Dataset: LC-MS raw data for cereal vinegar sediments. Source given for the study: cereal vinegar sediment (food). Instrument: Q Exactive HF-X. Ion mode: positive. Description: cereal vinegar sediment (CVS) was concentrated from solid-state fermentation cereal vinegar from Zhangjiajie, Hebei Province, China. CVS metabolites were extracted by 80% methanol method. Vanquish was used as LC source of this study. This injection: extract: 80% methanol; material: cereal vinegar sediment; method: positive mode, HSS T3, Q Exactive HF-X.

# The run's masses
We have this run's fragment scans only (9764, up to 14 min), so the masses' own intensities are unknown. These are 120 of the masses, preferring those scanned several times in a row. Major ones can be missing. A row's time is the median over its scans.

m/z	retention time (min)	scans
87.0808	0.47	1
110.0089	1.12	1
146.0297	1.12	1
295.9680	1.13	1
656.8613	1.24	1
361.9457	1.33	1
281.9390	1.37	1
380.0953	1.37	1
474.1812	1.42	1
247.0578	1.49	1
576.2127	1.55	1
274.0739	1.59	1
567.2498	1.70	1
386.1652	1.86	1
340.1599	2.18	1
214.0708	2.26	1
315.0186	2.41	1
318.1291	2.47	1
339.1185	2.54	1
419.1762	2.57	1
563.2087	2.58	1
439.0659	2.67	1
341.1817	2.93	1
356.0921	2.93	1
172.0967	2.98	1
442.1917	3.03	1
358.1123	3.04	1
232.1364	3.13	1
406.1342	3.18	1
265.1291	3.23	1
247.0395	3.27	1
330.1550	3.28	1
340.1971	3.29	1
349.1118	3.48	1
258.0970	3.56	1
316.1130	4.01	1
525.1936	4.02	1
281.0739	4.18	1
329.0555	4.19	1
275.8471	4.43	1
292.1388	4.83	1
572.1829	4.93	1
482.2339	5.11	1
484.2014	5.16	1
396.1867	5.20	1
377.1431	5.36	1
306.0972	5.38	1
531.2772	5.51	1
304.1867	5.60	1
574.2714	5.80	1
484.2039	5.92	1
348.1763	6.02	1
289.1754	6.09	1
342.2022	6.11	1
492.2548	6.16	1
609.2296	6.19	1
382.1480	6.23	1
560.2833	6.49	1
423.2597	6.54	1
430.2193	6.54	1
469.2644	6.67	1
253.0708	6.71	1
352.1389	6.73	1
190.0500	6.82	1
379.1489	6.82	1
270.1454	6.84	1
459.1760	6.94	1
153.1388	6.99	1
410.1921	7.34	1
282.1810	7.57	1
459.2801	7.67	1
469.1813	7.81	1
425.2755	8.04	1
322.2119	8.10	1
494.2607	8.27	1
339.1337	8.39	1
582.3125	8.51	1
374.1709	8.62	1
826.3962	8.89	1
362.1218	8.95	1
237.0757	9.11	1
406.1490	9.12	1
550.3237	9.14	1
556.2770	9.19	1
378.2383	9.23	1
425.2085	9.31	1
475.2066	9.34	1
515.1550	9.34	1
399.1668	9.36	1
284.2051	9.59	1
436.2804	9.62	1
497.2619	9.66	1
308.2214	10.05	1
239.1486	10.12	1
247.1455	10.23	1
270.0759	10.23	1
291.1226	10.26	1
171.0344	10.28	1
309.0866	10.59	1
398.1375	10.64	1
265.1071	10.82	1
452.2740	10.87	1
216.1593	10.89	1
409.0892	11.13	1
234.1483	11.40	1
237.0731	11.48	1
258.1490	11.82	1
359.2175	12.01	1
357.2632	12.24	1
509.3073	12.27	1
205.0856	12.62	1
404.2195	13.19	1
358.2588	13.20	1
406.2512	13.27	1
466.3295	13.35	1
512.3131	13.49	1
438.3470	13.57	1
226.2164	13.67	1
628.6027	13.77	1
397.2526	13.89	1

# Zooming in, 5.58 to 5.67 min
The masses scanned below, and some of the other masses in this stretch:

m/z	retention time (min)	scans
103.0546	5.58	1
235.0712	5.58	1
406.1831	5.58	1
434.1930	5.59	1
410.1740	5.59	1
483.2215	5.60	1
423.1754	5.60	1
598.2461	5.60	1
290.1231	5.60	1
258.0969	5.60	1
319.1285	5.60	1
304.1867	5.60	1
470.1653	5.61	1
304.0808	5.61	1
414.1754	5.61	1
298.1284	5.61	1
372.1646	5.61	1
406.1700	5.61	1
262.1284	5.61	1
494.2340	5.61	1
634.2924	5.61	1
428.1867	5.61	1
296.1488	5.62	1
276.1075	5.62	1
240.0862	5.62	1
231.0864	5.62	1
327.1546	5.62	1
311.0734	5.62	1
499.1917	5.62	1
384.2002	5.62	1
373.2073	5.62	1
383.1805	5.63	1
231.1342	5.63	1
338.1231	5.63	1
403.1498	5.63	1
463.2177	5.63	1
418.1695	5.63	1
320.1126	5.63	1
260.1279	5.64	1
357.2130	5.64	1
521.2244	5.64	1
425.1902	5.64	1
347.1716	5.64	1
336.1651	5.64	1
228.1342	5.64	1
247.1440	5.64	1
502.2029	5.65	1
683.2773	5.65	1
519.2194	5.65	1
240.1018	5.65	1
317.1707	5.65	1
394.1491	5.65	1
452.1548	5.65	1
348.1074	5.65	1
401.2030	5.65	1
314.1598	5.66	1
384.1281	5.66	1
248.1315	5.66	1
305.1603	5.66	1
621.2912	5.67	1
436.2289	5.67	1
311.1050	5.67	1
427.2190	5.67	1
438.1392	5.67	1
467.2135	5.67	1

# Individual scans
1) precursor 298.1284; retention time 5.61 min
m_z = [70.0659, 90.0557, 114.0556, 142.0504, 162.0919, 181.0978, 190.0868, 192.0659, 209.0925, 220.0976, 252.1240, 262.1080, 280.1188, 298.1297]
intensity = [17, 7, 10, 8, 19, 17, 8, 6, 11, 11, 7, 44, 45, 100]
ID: C14H20NO6+; most likely C14H19NO6 as [M+H]+. No structure assigned.
Peak formulas, by exact mass:
70.0659 = C4H8N+
90.0557 = C3H8NO2+
114.0556 = C5H8NO2+
142.0504 = C6H8NO3+
162.0919 = C10H12NO+
190.0868 = C11H12NO2+
192.0659 = C10H10NO3+
220.0976 = C12H14NO3+ (C2H6O3 lost)
252.1240 = C13H18NO4+ (CH2O2 lost)
262.1080 = C14H16NO4+ (2 H2O lost)
280.1188 = C14H18NO5+ (H2O lost)
298.1297 = precursor

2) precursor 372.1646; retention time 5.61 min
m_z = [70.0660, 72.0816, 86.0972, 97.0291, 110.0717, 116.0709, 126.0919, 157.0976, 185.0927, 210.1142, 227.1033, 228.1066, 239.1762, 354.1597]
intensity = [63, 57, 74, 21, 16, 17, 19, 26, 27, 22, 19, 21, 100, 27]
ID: Neutral losses: C6H10O5 to 210.1142. Low-mass fragments fit 157.0976 C7H13N2O2+, 126.0919 C7H12NO+, 116.0709 C5H10NO2+, 110.0717 C5H8N3+, 97.0291 C5H5O2+, 86.0972 C5H12N+, 72.0816 C4H10N+, 70.0660 C4H8N+. Often a marker: 110.0717 (histidine immonium), 86.0972 (leucine or isoleucine immonium), 70.0660 (proline immonium); isomers are possible.

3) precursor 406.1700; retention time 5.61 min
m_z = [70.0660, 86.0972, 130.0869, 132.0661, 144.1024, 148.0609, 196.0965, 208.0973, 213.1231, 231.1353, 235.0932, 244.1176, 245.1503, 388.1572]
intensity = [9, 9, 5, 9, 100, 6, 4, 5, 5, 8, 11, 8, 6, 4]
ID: C17H28NO10+; most likely C17H27NO10 as [M+H]+. No structure assigned.
Peak formulas, by exact mass:
70.0660 = C4H8N+
86.0972 = C5H12N+
130.0869 = C6H12NO2+
132.0661 = C5H10NO3+
144.1024 = C7H14NO2+
148.0609 = C5H10NO4+
208.0973 = C11H14NO3+

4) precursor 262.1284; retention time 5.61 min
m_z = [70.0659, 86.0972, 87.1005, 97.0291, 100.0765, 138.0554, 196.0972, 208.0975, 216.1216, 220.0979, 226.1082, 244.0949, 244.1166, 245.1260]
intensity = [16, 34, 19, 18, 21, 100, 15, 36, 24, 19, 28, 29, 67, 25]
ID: Composition C11H20NO6+; not identified further. Possibly formed in the source.
Peak formulas, by exact mass:
70.0659 = C4H8N+
86.0972 = C5H12N+
97.0291 = C5H5O2+
100.0765 = C5H10NO+
138.0554 = C7H8NO2+
196.0972 = C10H14NO3+
208.0975 = C11H14NO3+ (3 H2O lost)
226.1082 = C11H16NO4+ (2 H2O lost)
244.0949 = C11H16O6+•

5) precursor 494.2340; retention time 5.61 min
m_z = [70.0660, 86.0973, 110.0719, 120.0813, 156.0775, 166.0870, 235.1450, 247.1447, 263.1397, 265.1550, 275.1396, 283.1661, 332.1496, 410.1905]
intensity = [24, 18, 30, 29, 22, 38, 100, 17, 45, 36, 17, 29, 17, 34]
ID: Low-mass fragments fit 156.0775 C6H10N3O2+, 120.0813 C8H10N+, 110.0719 C5H8N3+, 86.0973 C5H12N+, 70.0660 C4H8N+. Often a marker: 120.0813 (phenylalanine immonium), 110.0719 (histidine immonium), 86.0973 (leucine or isoleucine immonium); isomers are possible.

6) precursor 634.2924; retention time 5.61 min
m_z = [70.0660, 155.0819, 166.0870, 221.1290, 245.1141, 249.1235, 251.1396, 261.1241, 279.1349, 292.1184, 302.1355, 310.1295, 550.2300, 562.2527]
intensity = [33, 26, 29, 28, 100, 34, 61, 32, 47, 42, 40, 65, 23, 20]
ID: Low-mass fragments fit 155.0819 C7H11N2O2+, 70.0660 C4H8N+. Often a marker: 70.0660 (proline immonium); isomers are possible.

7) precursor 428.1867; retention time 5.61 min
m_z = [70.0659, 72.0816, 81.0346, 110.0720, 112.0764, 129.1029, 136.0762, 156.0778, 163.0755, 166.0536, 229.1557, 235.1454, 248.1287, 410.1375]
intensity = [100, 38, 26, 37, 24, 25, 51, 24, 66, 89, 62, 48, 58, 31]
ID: Low-mass fragments fit 156.0778 C6H10N3O2+, 136.0762 C8H10NO+, 129.1029 C6H13N2O+, 112.0764 C6H10NO+, 110.0720 C5H8N3+, 72.0816 C4H10N+, 70.0659 C4H8N+. Often a marker: 136.0762 (tyrosine immonium), 110.0720 (histidine immonium), 70.0659 (proline immonium); isomers are possible.

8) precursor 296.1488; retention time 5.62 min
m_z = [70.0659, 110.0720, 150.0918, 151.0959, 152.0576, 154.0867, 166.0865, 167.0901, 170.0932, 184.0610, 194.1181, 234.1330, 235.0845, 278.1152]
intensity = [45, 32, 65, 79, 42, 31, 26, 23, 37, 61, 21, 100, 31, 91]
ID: C15H22NO5+; most likely C15H21NO5 as [M+H]+. No structure assigned.
Peak formulas, by exact mass:
70.0659 = C4H8N+
150.0918 = C9H12NO+
154.0867 = C8H12NO2+
166.0865 = C9H12NO2+
184.0610 = C8H10NO4+
194.1181 = C11H16NO2+
235.0845 = C12H13NO4+•
278.1152 = C15H18O5+•

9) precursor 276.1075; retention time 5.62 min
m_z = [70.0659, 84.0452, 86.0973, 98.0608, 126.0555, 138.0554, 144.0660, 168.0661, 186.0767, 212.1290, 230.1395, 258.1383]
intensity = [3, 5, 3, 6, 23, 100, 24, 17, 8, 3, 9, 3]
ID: Composition C11H18NO7+; not identified further. Likely class: Organooxygen compounds.
Peak formulas, by exact mass:
84.0452 = C4H6NO+
98.0608 = C5H8NO+
126.0555 = C6H8NO2+
138.0554 = C7H8NO2+
144.0660 = C6H10NO3+
168.0661 = C8H10NO3+
186.0767 = C8H12NO4+ (C3H6O3 lost)

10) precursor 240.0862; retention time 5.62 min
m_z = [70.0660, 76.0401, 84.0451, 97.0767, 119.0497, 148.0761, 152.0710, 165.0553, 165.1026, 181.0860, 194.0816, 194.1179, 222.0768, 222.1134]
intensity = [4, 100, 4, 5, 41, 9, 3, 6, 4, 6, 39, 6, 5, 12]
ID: C11H14NO5+; most likely C11H13NO5 as [M+H]+. No structure assigned. Likely class: Carboxylic acids and derivatives.
Peak formulas, by exact mass:
76.0401 = C2H6NO2+
119.0497 = C8H7O+
148.0761 = C9H10NO+ (C2H4O4 lost)
165.0553 = C9H9O3+ (C2H5NO2 lost)
181.0860 = C10H13O3+ (CHNO2 lost)
194.0816 = C10H12NO3+ (CH2O2 lost)
222.0768 = C11H12NO4+ (H2O lost)

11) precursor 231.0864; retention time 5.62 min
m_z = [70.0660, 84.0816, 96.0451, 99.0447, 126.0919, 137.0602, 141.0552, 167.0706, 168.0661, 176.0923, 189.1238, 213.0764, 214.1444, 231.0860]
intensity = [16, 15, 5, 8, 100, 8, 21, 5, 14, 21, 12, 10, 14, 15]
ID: Neutral losses: H2O to 213.0764. Low-mass fragments fit 168.0661 C8H10NO3+, 141.0552 C7H9O3+, 126.0919 C7H12NO+, 99.0447 C5H7O2+, 96.0451 C5H6NO+, 84.0816 C5H10N+, 70.0660 C4H8N+. Often a marker: 84.0816 (lysine or pipecolate immonium), 70.0660 (proline immonium); isomers are possible.

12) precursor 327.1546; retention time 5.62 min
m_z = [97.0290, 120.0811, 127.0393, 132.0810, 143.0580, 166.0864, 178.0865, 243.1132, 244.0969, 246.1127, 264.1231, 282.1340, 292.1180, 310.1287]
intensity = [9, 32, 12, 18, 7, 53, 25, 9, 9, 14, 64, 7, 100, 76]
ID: C15H23N2O6+; most likely C15H22N2O6 as [M+H]+. No structure assigned.

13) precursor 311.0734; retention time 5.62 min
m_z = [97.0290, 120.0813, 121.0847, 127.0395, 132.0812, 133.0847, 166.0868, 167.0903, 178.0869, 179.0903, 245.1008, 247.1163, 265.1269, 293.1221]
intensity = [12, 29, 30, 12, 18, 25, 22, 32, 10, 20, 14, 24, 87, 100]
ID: Low-mass fragments fit 127.0395 C6H7O3+, 97.0290 C5H5O2+.

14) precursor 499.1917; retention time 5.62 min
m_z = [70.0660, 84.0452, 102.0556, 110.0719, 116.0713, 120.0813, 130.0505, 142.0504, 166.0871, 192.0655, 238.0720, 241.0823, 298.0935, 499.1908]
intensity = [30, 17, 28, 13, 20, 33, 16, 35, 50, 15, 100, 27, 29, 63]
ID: Low-mass fragments fit 166.0871 C9H12NO2+, 142.0504 C6H8NO3+, 130.0505 C5H8NO3+, 120.0813 C8H10N+, 116.0713 C5H10NO2+, 110.0719 C5H8N3+, 102.0556 C4H8NO2+, 84.0452 C4H6NO+, 70.0660 C4H8N+. Often a marker: 120.0813 (phenylalanine immonium), 84.0452 (glutamate or glutamine fragment), 70.0660 (proline immonium); isomers are possible.

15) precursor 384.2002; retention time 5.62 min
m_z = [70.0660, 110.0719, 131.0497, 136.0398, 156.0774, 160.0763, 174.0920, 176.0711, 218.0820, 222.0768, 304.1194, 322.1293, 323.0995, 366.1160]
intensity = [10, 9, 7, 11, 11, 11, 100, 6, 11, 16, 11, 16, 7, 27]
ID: Low-mass fragments fit 156.0774 C6H10N3O2+, 110.0719 C5H8N3+, 70.0660 C4H8N+. Formula candidates: C19H30NO7+ 0.10.

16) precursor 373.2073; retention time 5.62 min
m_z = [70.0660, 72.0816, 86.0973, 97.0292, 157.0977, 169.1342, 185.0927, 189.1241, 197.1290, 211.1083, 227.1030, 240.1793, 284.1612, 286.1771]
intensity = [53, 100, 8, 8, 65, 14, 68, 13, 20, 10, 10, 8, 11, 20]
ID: C16H29N4O6+; most likely C16H28N4O6 as [M+H]+. No structure assigned. Likely class: Polypeptides.
Peak formulas, by exact mass:
70.0660 = C4H8N+
72.0816 = C4H10N+
86.0973 = C5H12N+
97.0292 = C5H5O2+
157.0977 = C7H13N2O2+
169.1342 = C9H17N2O+
185.0927 = C8H13N2O3+
189.1241 = C8H17N2O3+
197.1290 = C10H17N2O2+
211.1083 = C10H15N2O3+
227.1030 = C10H15N2O4+
284.1612 = C13H22N3O4+ (C3H7NO2 lost)
286.1771 = C13H24N3O4+ (C3H5NO2 lost)
Candidates for C16H28N4O6 [M+H]+, with the chance of each:
CC(NC(=O)C(NC(=O)C1CCCN1C(=O)C(N)CO)C(C)C)C(=O)O (in silico) (0.18)
not listed (0.82)

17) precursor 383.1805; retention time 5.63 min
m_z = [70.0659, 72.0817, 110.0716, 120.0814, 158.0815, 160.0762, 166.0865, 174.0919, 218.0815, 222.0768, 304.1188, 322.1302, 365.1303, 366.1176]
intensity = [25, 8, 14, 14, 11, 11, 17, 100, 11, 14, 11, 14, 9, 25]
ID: Low-mass fragments fit 158.0815 C7H12NO3+, 120.0814 C8H10N+, 110.0716 C5H8N3+, 72.0817 C4H10N+, 70.0659 C4H8N+. Often a marker: 70.0659 (proline immonium); isomers are possible. Formula candidates: C18H27N2O7+ 0.26.

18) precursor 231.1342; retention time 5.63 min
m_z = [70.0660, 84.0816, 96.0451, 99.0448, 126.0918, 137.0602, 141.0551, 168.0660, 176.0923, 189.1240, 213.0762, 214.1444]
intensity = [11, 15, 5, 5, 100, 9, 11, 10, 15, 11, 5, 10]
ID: Tentatively N,N'-Diacetyl-lysine, CC(=O)NCCCCC(NC(C)=O)C(=O)O or a related isomer (C10H18N2O4, [M+H]+). Likely class: Carboxylic acids and derivatives.
Peak formulas, by exact mass:
70.0660 = C4H8N+
84.0816 = C5H10N+
96.0451 = C5H6NO+
99.0448 = C5H7O2+
126.0918 = C7H12NO+
137.0602 = C8H9O2+
141.0551 = C7H9O3+ (C3H10N2O lost)
168.0660 = C8H10NO3+
176.0923 = C7H14NO4+ (C3H5N lost)
189.1240 = C8H17N2O3+ (C2H2O lost)
Candidates for C10H18N2O4 [M+H]+, with the chance of each:
N,N'-Diacetyl-lysine, CC(=O)NCCCCC(NC(C)=O)C(=O)O (0.37)
not listed (0.63)

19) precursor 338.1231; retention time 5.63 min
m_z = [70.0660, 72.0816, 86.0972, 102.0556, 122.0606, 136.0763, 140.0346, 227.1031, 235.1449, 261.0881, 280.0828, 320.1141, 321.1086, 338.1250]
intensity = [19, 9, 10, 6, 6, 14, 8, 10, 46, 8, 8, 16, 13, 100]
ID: Composition C16H20NO7+; not identified further. Another ion of the same compound would help confirm this.
Peak formulas, by exact mass:
70.0660 = C4H8N+
72.0816 = C4H10N+
86.0972 = C5H12N+
102.0556 = C4H8NO2+
122.0606 = C7H8NO+
136.0763 = C8H10NO+
140.0346 = C6H6NO3+
280.0828 = C13H14NO6+ (C3H6O lost)
320.1141 = C16H18NO6+ (H2O lost)
338.1250 = precursor

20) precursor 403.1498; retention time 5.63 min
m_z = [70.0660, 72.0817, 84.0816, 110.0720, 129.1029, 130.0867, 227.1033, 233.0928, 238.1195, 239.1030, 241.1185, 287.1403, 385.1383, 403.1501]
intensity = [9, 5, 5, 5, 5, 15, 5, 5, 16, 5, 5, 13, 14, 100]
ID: Low-mass fragments fit 130.0867 C6H12NO2+, 129.1029 C6H13N2O+, 110.0720 C5H8N3+, 84.0816 C5H10N+, 72.0817 C4H10N+, 70.0660 C4H8N+. Often a marker: 110.0720 (histidine immonium), 84.0816 (lysine or pipecolate immonium), 70.0660 (proline immonium); isomers are possible.

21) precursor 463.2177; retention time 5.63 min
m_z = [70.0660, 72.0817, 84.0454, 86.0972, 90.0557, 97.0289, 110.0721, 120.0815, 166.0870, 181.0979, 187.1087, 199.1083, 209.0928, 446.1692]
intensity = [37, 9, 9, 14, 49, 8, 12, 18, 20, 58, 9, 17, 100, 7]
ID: C22H31N4O7+; most likely C22H30N4O7 as [M+H]+. No structure assigned.
Peak formulas, by exact mass:
70.0660 = C4H8N+
72.0817 = C4H10N+
84.0454 = C4H6NO+
86.0972 = C5H12N+
90.0557 = C3H8NO2+
97.0289 = C5H5O2+
110.0721 = C5H8N3+
120.0815 = C8H10N+
166.0870 = C9H12NO2+
181.0979 = C9H13N2O2+
187.1087 = C8H15N2O3+
199.1083 = C9H15N2O3+
209.0928 = C10H13N2O3+

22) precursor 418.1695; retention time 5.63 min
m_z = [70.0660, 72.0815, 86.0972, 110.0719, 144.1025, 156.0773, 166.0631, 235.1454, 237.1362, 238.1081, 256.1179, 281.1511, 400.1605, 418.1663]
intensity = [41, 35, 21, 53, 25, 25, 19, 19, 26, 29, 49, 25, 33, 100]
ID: Neutral losses: H2O to 400.1605, C6H10O5 to 256.1179, C6H12O6 to 238.1081. Low-mass fragments fit 156.0773 C6H10N3O2+, 144.1025 C7H14NO2+, 110.0719 C5H8N3+, 86.0972 C5H12N+, 72.0815 C4H10N+, 70.0660 C4H8N+. Often a marker: 110.0719 (histidine immonium), 86.0972 (leucine or isoleucine immonium), 70.0660 (proline immonium); isomers are possible.

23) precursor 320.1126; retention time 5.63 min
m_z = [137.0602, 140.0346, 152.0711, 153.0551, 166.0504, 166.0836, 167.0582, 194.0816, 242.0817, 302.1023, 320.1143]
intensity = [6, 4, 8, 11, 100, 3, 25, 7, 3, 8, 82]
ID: Composition C16H18NO6+; not identified further.
Peak formulas, by exact mass:
137.0602 = C8H9O2+
140.0346 = C6H6NO3+
152.0711 = C8H10NO2+
153.0551 = C8H9O3+
166.0504 = C8H8NO3+
167.0582 = C8H9NO3+•
194.0816 = C10H12NO3+
320.1143 = precursor

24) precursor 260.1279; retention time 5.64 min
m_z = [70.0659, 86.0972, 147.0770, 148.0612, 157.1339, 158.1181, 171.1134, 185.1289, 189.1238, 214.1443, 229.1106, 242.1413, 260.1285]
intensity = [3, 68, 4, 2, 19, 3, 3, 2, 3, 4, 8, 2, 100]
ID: C15H18NO3+; most likely C15H17NO3 as [M+H]+. No structure assigned.
Peak formulas, by exact mass:
70.0659 = C4H8N+
86.0972 = C5H12N+
229.1106 = C14H15NO2+•
260.1285 = precursor

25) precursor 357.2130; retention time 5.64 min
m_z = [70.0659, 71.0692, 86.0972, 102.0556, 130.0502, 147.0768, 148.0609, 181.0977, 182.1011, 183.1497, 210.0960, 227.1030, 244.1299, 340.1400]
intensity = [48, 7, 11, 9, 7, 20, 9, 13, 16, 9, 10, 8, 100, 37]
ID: Tentatively Ile-Pro-Gln, CCC(C)C(N)C(=O)N1CCCC1C(=O)NC(CCC(N)=O)C(=O)O or a related isomer (C16H28N4O5, [M+H]+).
Peak formulas, by exact mass:
70.0659 = C4H8N+
86.0972 = C5H12N+
102.0556 = C4H8NO2+
130.0502 = C5H8NO3+
147.0768 = C5H11N2O3+
148.0609 = C5H10NO4+
181.0977 = C9H13N2O2+
183.1497 = C10H19N2O+
227.1030 = C10H15N2O4+
244.1299 = C10H18N3O4+

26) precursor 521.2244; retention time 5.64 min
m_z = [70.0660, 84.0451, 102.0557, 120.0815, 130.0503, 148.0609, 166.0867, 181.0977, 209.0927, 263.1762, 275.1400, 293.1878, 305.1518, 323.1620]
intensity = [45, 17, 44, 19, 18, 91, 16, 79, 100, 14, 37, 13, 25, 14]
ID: Low-mass fragments fit 130.0503 C5H8NO3+, 120.0815 C8H10N+, 102.0557 C4H8NO2+, 84.0451 C4H6NO+, 70.0660 C4H8N+. Often a marker: 120.0815 (phenylalanine immonium), 84.0451 (glutamate or glutamine fragment), 70.0660 (proline immonium); isomers are possible.

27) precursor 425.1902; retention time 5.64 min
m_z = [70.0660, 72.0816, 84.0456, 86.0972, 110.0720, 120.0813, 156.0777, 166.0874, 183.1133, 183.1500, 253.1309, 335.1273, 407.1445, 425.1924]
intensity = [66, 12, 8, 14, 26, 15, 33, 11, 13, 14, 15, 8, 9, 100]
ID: Low-mass fragments fit 166.0874 C9H12NO2+, 156.0777 C6H10N3O2+, 120.0813 C8H10N+, 110.0720 C5H8N3+, 86.0972 C5H12N+, 72.0816 C4H10N+, 70.0660 C4H8N+. Often a marker: 120.0813 (phenylalanine immonium), 110.0720 (histidine immonium), 86.0972 (leucine or isoleucine immonium); isomers are possible.

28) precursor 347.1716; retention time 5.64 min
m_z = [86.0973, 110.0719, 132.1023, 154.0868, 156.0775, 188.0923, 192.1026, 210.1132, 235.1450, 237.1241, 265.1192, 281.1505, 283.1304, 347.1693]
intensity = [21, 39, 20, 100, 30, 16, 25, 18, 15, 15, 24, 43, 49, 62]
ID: Low-mass fragments fit 156.0775 C6H10N3O2+, 154.0868 C8H12NO2+, 132.1023 C6H14NO2+, 110.0719 C5H8N3+, 86.0973 C5H12N+. Often a marker: 110.0719 (histidine immonium), 86.0973 (leucine or isoleucine immonium); isomers are possible.

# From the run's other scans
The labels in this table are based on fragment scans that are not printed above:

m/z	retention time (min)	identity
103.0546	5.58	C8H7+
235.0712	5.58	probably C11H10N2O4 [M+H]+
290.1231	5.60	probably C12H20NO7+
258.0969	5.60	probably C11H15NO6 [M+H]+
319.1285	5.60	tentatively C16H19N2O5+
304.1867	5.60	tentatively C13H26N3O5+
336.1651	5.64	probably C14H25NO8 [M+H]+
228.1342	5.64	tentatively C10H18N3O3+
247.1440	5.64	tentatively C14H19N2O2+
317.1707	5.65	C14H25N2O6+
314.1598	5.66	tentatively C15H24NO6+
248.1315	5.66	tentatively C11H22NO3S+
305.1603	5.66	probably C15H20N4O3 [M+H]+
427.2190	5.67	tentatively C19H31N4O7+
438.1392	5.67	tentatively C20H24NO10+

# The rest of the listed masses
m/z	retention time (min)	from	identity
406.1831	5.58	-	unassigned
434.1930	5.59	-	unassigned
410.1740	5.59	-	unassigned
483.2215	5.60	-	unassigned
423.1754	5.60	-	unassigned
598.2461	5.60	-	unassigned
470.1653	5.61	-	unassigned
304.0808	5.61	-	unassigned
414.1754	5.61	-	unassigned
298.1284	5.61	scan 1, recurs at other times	probably C14H19NO6 [M+H]+ (perhaps background, or a peak's tail)
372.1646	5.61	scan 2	unassigned
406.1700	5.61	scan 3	probably C17H27NO10 [M+H]+
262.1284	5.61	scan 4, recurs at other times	C11H20NO6+ (perhaps background, or a peak's tail)
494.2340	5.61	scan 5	unassigned
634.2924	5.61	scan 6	unassigned
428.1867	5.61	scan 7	unassigned
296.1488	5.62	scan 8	probably C15H21NO5 [M+H]+
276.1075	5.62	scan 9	C11H18NO7+
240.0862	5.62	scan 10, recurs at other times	probably C11H13NO5 [M+H]+ (perhaps background, or a peak's tail)
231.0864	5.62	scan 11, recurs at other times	unassigned (perhaps background, or a peak's tail)
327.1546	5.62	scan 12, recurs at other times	probably C15H22N2O6 [M+H]+ (perhaps background, or a peak's tail)
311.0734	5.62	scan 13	unassigned
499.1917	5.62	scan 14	unassigned
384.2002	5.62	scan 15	unassigned
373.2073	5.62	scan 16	probably C16H28N4O6 [M+H]+
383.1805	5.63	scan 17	unassigned
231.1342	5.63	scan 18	tentatively N,N'-Diacetyl-lysine or an isomer, C10H18N2O4 [M+H]+
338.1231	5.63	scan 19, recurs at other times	probably C16H20NO7+ (perhaps background, or a peak's tail)
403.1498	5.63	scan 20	unassigned
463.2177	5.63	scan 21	probably C22H30N4O7 [M+H]+
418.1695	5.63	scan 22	unassigned
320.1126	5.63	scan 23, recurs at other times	C16H18NO6+ (perhaps background, or a peak's tail)
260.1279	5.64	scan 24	probably C15H17NO3 [M+H]+
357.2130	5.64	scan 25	tentatively Ile-Pro-Gln or an isomer, C16H28N4O5 [M+H]+
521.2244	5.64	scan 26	unassigned
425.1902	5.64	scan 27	unassigned
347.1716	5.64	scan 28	unassigned
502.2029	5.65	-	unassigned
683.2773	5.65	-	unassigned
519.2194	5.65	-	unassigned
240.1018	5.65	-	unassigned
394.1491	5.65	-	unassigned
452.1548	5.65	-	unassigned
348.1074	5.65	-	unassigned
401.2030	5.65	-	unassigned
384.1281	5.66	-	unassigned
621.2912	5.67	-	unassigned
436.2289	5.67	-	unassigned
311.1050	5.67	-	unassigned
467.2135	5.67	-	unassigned